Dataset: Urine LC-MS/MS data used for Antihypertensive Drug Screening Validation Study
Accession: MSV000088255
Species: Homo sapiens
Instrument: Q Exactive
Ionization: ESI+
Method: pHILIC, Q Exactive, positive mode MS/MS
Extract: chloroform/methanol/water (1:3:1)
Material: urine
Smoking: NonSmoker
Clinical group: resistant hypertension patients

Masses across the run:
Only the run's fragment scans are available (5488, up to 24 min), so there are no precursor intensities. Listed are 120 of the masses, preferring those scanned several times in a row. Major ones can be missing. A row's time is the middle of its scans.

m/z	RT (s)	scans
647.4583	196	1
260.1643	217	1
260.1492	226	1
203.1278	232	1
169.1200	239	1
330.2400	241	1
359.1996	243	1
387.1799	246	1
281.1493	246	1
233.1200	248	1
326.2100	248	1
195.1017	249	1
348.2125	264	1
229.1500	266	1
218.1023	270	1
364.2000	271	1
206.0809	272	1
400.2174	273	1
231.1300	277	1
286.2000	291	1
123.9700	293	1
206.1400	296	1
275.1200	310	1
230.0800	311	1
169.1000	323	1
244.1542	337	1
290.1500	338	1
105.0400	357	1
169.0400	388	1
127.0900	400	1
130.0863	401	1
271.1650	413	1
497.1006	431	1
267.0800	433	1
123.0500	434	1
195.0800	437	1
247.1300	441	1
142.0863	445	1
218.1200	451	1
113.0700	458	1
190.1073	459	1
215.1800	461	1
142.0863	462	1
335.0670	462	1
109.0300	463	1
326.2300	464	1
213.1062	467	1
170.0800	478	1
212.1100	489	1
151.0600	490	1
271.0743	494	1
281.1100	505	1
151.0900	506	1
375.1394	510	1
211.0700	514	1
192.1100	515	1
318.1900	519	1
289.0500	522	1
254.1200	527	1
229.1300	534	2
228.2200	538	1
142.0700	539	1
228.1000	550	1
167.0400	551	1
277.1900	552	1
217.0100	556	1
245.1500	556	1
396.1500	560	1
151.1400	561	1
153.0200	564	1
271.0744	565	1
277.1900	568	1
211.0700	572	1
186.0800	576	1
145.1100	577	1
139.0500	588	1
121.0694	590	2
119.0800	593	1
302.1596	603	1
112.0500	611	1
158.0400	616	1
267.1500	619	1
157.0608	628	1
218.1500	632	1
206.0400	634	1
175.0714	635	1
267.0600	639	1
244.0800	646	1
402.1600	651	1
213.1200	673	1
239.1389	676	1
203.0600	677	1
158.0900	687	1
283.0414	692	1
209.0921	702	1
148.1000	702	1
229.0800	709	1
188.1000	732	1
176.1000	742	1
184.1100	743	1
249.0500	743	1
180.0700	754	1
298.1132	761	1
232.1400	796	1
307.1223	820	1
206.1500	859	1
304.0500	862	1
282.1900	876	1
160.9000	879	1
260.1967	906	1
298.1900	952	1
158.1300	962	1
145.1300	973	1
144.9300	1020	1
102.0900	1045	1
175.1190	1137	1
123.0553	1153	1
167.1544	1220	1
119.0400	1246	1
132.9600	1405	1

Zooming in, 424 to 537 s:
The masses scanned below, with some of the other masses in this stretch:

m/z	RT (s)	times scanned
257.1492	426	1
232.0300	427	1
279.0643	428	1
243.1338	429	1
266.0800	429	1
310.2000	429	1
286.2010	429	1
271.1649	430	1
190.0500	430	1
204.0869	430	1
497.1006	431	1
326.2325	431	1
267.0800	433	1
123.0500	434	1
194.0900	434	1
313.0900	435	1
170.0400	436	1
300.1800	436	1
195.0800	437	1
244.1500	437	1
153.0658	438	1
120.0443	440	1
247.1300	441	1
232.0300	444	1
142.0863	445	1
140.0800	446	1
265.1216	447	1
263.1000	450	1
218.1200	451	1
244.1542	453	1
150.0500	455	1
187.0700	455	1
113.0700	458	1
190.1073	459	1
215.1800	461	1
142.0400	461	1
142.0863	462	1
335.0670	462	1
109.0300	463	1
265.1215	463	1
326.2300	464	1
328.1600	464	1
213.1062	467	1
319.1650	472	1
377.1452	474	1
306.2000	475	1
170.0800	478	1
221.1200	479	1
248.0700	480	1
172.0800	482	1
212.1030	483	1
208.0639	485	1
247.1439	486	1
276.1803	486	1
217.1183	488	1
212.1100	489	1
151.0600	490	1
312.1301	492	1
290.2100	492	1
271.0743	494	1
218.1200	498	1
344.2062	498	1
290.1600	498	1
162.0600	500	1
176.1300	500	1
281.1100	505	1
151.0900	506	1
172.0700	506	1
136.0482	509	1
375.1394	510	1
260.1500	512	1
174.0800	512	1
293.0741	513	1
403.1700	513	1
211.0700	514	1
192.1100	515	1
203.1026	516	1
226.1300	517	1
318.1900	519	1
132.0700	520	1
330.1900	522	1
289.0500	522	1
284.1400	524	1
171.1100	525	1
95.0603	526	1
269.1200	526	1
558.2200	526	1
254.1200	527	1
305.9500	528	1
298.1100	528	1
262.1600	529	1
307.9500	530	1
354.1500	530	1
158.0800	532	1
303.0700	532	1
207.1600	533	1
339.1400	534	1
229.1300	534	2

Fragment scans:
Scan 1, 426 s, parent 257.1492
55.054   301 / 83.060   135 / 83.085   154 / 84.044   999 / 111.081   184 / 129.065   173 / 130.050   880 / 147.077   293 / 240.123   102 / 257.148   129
C12H20N2O4, [M+H]+, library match (level 2). SMILES CCCCC=CC(=O)NC(CCC(N)=O)C(=O)O No standard was run, so an isomer is possible.
Peak assignments:
m/z 55.054 C4H7+
m/z 83.060 C4H7N2+
m/z 83.085 C6H11+ (*C=CCCCC)
m/z 84.044 C4H6NO+
m/z 111.081 C7H11O+ (*C(=O)C=CCCCC)
m/z 129.065 C5H9N2O2+
m/z 130.050 C5H8NO3+ (*C(CCC(N)=O)C(=O)O)
m/z 147.077 C5H11N2O3+ (*NC(CCC(N)=O)C(=O)O)
m/z 240.123 C12H18NO4+ (NH3 lost)
m/z 257.148 C12H21N2O4+ precursor

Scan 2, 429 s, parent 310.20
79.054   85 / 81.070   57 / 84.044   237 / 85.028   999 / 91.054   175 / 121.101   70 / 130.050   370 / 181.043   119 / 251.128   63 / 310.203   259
acylcarnitine; CAR 10:3; C17H27NO4; [M+H]+. Double-bond position and branching are not determined.
Peak assignments:
m/z 79.054 C6H7+
m/z 81.070 C6H9+
m/z 84.044 C4H6NO+
m/z 85.028 C4H5O2+
m/z 91.054 C7H7+
m/z 121.101 C9H13+
m/z 130.050 C5H8NO3+
m/z 251.128 C14H19O4+ (C3H9N lost)
m/z 310.203 C17H28NO4+ precursor

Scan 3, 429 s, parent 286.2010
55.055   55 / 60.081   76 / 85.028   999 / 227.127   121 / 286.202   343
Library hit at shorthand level: CAR 8:1 | C15H27NO4 | [M+H]+. Double-bond position and branching are not determined.
Peak assignments:
m/z 55.055 C4H7+
m/z 60.081 C3H10N+
m/z 85.028 C4H5O2+
m/z 286.202 C15H28NO4+ precursor

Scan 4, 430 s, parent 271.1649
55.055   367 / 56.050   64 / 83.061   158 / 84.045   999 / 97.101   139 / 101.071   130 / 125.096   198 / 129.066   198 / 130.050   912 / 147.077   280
[M+H]+ of FA 8:1 amide of glutamine, C13H22N2O4; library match, given at the level the spectrum supports. Double-bond position and branching are not determined.
Peak assignments:
m/z 55.055 C4H7+
m/z 56.050 C3H6N+
m/z 83.061 C4H7N2+
m/z 84.045 C4H6NO+
m/z 97.101 C7H13+
m/z 101.071 C4H9N2O+
m/z 125.096 C8H13O+
m/z 129.066 C5H9N2O2+
m/z 130.050 C5H8NO3+
m/z 147.077 C5H11N2O3+

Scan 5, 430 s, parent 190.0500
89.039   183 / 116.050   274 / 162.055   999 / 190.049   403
[M+H]+ of Kynurenic acid (C10H7NO3); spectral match. O=C(O)c1cc(=O)c2ccccc2[nH]1.
Peak assignments:
m/z 89.039 C7H5+
m/z 116.050 C8H6N+ (C2H2O3 lost)
m/z 162.055 C9H8NO2+ (CO lost)
m/z 190.049 C10H8NO3+ precursor

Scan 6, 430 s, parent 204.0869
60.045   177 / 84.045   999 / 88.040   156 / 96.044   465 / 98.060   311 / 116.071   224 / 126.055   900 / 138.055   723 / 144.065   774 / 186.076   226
Level 2: N-Acetyl-D-Mannosamine | C8H15NO6 | [M+H-H2O]+ | CC(=O)NC(C=O)C(O)C(O)C(O)CO Stereochemistry is not determined.
Peak assignments:
m/z 60.045 C2H6NO+
m/z 84.045 C4H6NO+
m/z 96.044 C5H6NO+
m/z 98.060 C5H8NO+
m/z 116.071 C5H10NO2+ (C3H4O3 lost)
m/z 126.055 C6H8NO2+ (C2H6O3 lost)
m/z 138.055 C7H8NO2+
m/z 144.065 C6H10NO3+ (C2H4O2 lost)
m/z 186.076 C8H12NO4+ (H2O lost)

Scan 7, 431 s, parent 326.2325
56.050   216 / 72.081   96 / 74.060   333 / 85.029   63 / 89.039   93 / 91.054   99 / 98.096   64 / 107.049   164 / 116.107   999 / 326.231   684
[M+H]+ of Bisoprolol (C18H31NO4); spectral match. CC(C)NCC(O)COc1ccc(COCCOC(C)C)cc1.
Peak assignments:
m/z 56.050 C3H6N+
m/z 72.081 C4H10N+ (*CNC(C)C)
m/z 74.060 C3H8NO+
m/z 89.039 C7H5+
m/z 91.054 C7H7+ benzyl/tropylium
m/z 98.096 C6H12N+
m/z 107.049 C7H7O+ hydroxybenzyl
m/z 116.107 C6H14NO+ (*CC(O)CNC(C)C)
m/z 326.231 C18H32NO4+ precursor

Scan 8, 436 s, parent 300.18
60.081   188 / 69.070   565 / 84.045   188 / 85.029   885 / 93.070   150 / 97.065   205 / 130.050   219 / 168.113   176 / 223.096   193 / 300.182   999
Fragments are those of a acylcarnitine. Mass fits CAR 8:2;O, C15H25NO5, as [M+H]+. The places of the oxygens and of any double bond are not determined.
Peak assignments:
m/z 60.081 C3H10N+
m/z 69.070 C5H9+
m/z 84.045 C4H6NO+
m/z 85.029 C4H5O2+
m/z 93.070 C7H9+
m/z 97.065 C6H9O+
m/z 130.050 C5H8NO3+
m/z 223.096 C12H15O4+
m/z 300.182 C15H26NO5+ precursor

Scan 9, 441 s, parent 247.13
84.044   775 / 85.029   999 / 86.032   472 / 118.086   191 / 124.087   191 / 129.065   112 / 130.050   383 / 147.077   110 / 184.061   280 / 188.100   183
Fragments with one fitting formula: 147.077 C5H11N2O3+, 130.050 C5H8NO3+, 124.087 C6H10N3+, 118.086 C5H12NO2+, 85.029 C4H5O2+, 84.044 C4H6NO+. Possible markers: 84.044 (glutamate or glutamine fragment). Formula: undetermined. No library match.

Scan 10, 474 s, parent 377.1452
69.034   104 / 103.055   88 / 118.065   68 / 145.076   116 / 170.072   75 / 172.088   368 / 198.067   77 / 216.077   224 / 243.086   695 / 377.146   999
[M+H]+ of Riboflavin (C17H20N4O6); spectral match. OC(C(O)CO)C(O)Cn1c2nc(=O)[nH]c(=O)c-2nc2cc(C)c(C)cc21.
Peak assignments:
m/z 69.034 C4H5O+
m/z 103.055 C8H7+
m/z 118.065 C8H8N+
m/z 145.076 C9H9N2+
m/z 170.072 C10H8N3+
m/z 172.088 C10H10N3+
m/z 198.067 C11H8N3O+
m/z 216.077 C11H10N3O2+
m/z 243.086 C11H15O6+
m/z 377.146 C17H21N4O6+ precursor

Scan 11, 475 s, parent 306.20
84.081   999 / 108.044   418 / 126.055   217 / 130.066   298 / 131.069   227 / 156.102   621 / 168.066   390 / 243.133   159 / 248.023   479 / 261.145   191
Fragments with one fitting formula: 130.066 C9H8N+, 84.081 C5H10N+. Possible markers: 130.066 (indole methylene), 84.081 (lysine or pipecolate immonium). Formula: undetermined. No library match.

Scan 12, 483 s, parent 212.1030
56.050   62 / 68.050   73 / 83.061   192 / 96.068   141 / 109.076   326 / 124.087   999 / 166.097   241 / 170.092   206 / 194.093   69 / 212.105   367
C9H13N3O3, [M+H]+: N-Acetyl-3-methylhistidine or an isomer (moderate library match). CC(=O)NC(Cc1cncn1C)C(=O)O.
Peak assignments:
m/z 83.061 C4H7N2+
m/z 109.076 C6H9N2+
m/z 124.087 C6H10N3+ (C3H4O3 lost)
m/z 166.097 C8H12N3O+ (CH2O2 lost)
m/z 170.092 C7H12N3O2+ (C2H2O lost)
m/z 194.093 C9H12N3O2+ (H2O lost)
m/z 212.105 C9H14N3O3+ precursor

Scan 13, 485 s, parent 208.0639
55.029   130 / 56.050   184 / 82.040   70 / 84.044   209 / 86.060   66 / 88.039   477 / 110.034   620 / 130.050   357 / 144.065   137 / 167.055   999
Fragments with one fitting formula: 144.065 C6H10NO3+, 130.050 C5H8NO3+, 88.039 C3H6NO2+, 86.060 C4H8NO+, 84.044 C4H6NO+, 82.040 C3H4N3+, 56.050 C3H6N+, 55.029 C2H3N2+. Possible markers: 84.044 (glutamate or glutamine fragment). Formula: undetermined. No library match.

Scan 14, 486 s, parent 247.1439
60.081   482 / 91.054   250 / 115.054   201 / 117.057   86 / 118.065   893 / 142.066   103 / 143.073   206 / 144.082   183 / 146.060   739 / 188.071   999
[M]+, C14H19N2O2, C[N+](C)(C)C(Cc1c[nH]c2ccccc12)C(=O)O, Hypaphorine [level 2].
Peak assignments:
m/z 60.081 C3H10N+ protonated trimethylamine
m/z 91.054 C7H7+
m/z 115.054 C9H7+
m/z 118.065 C8H8N+ (*c1c[nH]c2ccccc12)
m/z 142.066 C10H8N+
m/z 143.073 C10H9N+•
m/z 144.082 C10H10N+
m/z 146.060 C9H8NO+
m/z 188.071 C11H10NO2+ (*C(Cc1c[nH]c2ccccc12)C(=O)O)

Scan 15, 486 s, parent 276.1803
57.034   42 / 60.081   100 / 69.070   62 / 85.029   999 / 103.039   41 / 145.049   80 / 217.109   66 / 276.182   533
CAR 6:0;O, C13H25NO5, [M+H]+; acylcarnitine by its class-specific fragments. The places of the oxygens and of any double bond are not determined.
Peak assignments:
m/z 57.034 C3H5O+
m/z 60.081 C3H10N+
m/z 69.070 C5H9+
m/z 85.029 C4H5O2+
m/z 103.039 C4H7O3+
m/z 145.049 C6H9O4+
m/z 276.182 C13H26NO5+ precursor

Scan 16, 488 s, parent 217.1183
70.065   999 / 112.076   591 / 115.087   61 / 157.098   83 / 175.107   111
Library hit: 2,5-Bis(acetylamino)pentanoic acid; C9H16N2O4; [M+H]+; CC(=O)NCCCC(NC(C)=O)C(=O)O.
Peak assignments:
m/z 70.065 C4H8N+
m/z 112.076 C6H10NO+
m/z 115.087 C5H11N2O+
m/z 157.098 C7H13N2O2+ (C2H4O2 lost)
m/z 175.107 C7H15N2O3+ (C2H2O lost)

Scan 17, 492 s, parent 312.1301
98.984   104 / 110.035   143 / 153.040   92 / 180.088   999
Putatively N2,N2-Dimethylguanosine (C12H17N5O5, [M+H]+): CN(C)c1nc(=O)c2ncn(C3OC(CO)C(O)C3O)c2[nH]1 A positional isomer or stereoisomer could give the same spectrum.
Peak assignments:
m/z 110.035 C4H4N3O+
m/z 153.040 C5H5N4O2+
m/z 180.088 C7H10N5O+ (*n1cnc2c(=O)nc(N(C)C)[nH]c21)

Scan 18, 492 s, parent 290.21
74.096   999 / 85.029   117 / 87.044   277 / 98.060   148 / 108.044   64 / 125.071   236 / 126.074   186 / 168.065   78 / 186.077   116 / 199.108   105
Fragments with one fitting formula: 108.044 C6H6NO+, 98.060 C5H8NO+, 87.044 C4H7O2+, 85.029 C4H5O2+, 74.096 C4H12N+. Formula: undetermined. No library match.

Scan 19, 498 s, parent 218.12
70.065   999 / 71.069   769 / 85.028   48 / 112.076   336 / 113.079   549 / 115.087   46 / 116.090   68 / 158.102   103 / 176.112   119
Fragments with one fitting formula: 112.076 C6H10NO+, 70.065 C4H8N+. Possible markers: 70.065 (proline immonium). Formula: undetermined. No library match.

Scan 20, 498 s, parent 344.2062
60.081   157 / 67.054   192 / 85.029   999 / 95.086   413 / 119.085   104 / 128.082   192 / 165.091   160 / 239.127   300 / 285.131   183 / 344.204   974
Fragments are those of a acylcarnitine. Mass fits CAR 10:2;O2, C17H29NO6, as [M+H]+. The places of the oxygens and of any double bond are not determined.
Peak assignments:
m/z 60.081 C3H10N+
m/z 67.054 C5H7+
m/z 85.029 C4H5O2+
m/z 95.086 C7H11+
m/z 119.085 C9H11+
m/z 165.091 C10H13O2+
m/z 239.127 C13H19O4+
m/z 344.204 C17H30NO6+ precursor

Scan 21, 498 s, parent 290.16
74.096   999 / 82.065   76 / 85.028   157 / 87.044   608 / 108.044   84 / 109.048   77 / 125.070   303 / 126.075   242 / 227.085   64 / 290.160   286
Fragments with one fitting formula: 87.044 C4H7O2+, 85.028 C4H5O2+, 82.065 C5H8N+, 74.096 C4H12N+. Formula: undetermined. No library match.

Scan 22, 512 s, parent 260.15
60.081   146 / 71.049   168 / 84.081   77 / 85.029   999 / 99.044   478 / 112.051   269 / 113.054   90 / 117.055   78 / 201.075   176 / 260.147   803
acylcarnitine; CAR 5:1;O; C12H21NO5; [M+H]+. The places of the oxygens and of any double bond are not determined.
Peak assignments:
m/z 60.081 C3H10N+
m/z 71.049 C4H7O+
m/z 84.081 C5H10N+
m/z 85.029 C4H5O2+
m/z 99.044 C5H7O2+
m/z 117.055 C5H9O3+
m/z 201.075 C9H13O5+ (C3H9N lost)
m/z 260.147 C12H22NO5+ precursor

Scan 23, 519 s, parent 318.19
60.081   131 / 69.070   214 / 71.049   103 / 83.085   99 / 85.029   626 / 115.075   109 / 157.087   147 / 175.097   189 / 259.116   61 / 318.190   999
Level 3: CAR 8:1;O2 | C15H27NO6 | [M+H]+. Only the carbons, unsaturation and extra oxygens of the chain are known.
Peak assignments:
m/z 60.081 C3H10N+
m/z 69.070 C5H9+
m/z 71.049 C4H7O+
m/z 83.085 C6H11+
m/z 85.029 C4H5O2+
m/z 115.075 C6H11O2+
m/z 157.087 C8H13O3+
m/z 175.097 C8H15O4+
m/z 318.190 C15H28NO6+ precursor

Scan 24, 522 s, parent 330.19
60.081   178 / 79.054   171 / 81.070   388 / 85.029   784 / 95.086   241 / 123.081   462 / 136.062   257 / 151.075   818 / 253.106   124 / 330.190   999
Lipid: CAR 9:2;O2 (C16H27NO6, [M+H]+).
Peak assignments:
m/z 60.081 C3H10N+
m/z 79.054 C6H7+
m/z 81.070 C6H9+
m/z 85.029 C4H5O2+
m/z 95.086 C7H11+
m/z 123.081 C8H11O+
m/z 151.075 C9H11O2+
m/z 330.190 C16H28NO6+ precursor

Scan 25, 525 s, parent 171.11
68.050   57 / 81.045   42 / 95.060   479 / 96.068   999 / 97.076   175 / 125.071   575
Fragments with one fitting formula: 97.076 C5H9N2+, 95.060 C5H7N2+. Formula: undetermined. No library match.

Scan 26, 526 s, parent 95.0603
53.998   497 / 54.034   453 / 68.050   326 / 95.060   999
Fragments with one fitting formula: 68.050 C4H6N+, 54.034 C3H4N+. Formula: undetermined. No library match.

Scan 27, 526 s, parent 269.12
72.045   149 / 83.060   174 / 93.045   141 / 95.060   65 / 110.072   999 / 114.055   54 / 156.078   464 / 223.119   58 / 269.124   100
Fragments with one fitting formula: 95.060 C5H7N2+, 83.060 C4H7N2+. Formula: undetermined. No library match.

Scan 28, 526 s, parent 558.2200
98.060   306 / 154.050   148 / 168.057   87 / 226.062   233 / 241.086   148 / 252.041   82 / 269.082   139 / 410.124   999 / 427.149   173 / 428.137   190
Fragments with one fitting formula: 154.050 C7H8NO3+, 98.060 C5H8NO+. Formula: undetermined. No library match.

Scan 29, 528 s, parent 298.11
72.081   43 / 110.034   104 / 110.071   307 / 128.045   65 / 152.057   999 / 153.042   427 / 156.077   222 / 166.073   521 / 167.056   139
Fragments with one fitting formula: 166.073 C6H8N5O+, 110.034 C4H4N3O+. Formula: undetermined. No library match.

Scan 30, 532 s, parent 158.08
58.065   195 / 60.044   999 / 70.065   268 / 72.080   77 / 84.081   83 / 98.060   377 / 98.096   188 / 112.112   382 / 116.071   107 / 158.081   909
Fragments with one fitting formula: 116.071 C5H10NO2+, 98.096 C6H12N+, 98.060 C5H8NO+, 84.081 C5H10N+, 72.080 C4H10N+, 70.065 C4H8N+, 60.044 C2H6NO+, 58.065 C3H8N+. Possible markers: 70.065 (proline immonium). Formula: undetermined. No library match.

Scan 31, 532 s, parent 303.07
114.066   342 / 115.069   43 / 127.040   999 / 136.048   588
Fragments with one fitting formula: 127.040 C6H7O3+, 114.066 C4H8N3O+. Formula: undetermined. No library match.

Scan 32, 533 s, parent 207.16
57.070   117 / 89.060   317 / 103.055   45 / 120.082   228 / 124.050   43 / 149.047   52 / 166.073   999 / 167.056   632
Fragments with one fitting formula: 120.082 C8H10N+, 89.060 C4H9O2+, 57.070 C4H9+. Possible markers: 120.082 (phenylalanine immonium), 89.060 (polyethylene glycol unit). Formula: undetermined. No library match.

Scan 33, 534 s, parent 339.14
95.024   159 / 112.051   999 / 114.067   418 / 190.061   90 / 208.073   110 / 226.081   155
Fragments with one fitting formula: 112.051 C4H6N3O+, 95.024 C4H3N2O+. Formula: undetermined. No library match.

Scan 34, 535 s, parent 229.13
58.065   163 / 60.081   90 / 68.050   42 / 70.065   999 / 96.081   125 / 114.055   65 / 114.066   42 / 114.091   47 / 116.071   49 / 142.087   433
Fragments with one fitting formula: 142.087 C7H12NO2+, 114.055 C5H8NO2+, 96.081 C6H10N+, 70.065 C4H8N+, 60.081 C3H10N+, 58.065 C3H8N+. Possible markers: 70.065 (proline immonium). Formula: undetermined. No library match.

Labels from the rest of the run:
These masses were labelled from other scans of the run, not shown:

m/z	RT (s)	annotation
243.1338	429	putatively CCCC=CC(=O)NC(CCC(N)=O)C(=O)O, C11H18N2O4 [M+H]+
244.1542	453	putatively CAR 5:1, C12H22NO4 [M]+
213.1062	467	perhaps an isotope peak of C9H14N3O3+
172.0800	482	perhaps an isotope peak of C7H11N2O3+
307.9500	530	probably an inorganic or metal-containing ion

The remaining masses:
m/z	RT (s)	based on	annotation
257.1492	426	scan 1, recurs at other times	putatively CCCCC=CC(=O)NC(CCC(N)=O)C(=O)O, C12H20N2O4 [M+H]+ (perhaps background, or a peak's tail)
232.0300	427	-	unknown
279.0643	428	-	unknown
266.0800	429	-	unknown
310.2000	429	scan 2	CAR 10:3, C17H27NO4 [M+H]+
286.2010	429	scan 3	putatively CAR 8:1, C15H27NO4 [M+H]+
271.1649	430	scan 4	putatively FA 8:1 amide of glutamine, C13H22N2O4 [M+H]+
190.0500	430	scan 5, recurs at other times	putatively Kynurenic acid, C10H7NO3 [M+H]+ (perhaps background, or a peak's tail)
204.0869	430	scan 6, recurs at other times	putatively N-Acetyl-D-Mannosamine, C8H15NO6 [M+H-H2O]+ (perhaps background, or a peak's tail)
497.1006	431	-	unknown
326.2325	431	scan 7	putatively Bisoprolol, C18H31NO4 [M+H]+
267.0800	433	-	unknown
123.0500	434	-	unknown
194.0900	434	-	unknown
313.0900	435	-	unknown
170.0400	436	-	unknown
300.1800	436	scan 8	CAR 8:2;O, C15H25NO5 [M+H]+
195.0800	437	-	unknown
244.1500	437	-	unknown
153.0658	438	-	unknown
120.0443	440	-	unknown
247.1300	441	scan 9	unknown
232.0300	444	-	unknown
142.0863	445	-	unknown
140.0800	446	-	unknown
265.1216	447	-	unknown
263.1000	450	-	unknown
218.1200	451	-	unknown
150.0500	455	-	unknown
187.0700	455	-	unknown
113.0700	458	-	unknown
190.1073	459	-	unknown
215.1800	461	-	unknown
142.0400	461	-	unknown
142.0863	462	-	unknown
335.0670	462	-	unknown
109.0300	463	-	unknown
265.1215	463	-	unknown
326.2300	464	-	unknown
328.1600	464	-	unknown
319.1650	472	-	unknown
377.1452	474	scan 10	putatively Riboflavin, C17H20N4O6 [M+H]+
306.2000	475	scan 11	unknown
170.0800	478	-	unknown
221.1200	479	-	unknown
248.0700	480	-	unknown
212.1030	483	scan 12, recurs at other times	tentatively N-Acetyl-3-methylhistidine or an isomer, C9H13N3O3 [M+H]+ (perhaps background, or a peak's tail)
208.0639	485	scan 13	unknown
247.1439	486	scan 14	putatively Hypaphorine, C14H19N2O2 [M]+
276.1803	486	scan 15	CAR 6:0;O, C13H25NO5 [M+H]+
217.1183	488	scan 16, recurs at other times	putatively 2,5-Bis(acetylamino)pentanoic acid, C9H16N2O4 [M+H]+ (perhaps background, or a peak's tail)
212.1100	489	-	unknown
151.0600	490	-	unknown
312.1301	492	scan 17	putatively N2,N2-Dimethylguanosine, C12H17N5O5 [M+H]+
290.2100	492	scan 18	unknown
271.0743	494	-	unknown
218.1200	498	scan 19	unknown
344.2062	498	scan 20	CAR 10:2;O2, C17H29NO6 [M+H]+
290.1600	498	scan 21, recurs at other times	unknown (perhaps background, or a peak's tail)
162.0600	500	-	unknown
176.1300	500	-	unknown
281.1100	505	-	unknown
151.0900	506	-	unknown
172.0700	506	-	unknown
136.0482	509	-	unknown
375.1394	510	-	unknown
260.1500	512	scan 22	CAR 5:1;O, C12H21NO5 [M+H]+
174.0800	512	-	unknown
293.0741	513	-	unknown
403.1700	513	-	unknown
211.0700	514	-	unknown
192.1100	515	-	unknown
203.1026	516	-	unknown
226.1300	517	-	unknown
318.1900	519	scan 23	CAR 8:1;O2, C15H27NO6 [M+H]+
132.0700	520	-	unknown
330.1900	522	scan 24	CAR 9:2;O2, C16H27NO6 [M+H]+
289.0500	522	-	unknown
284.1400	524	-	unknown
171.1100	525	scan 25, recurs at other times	unknown (perhaps background, or a peak's tail)
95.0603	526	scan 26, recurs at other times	unknown (perhaps background, or a peak's tail)
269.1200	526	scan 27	unknown
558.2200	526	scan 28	unknown
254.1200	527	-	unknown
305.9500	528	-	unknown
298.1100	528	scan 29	unknown
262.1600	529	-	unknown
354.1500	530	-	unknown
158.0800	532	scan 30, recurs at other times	unknown (perhaps background, or a peak's tail)
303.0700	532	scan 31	unknown
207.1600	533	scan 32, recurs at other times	unknown (perhaps background, or a peak's tail)
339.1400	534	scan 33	unknown
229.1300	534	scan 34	unknown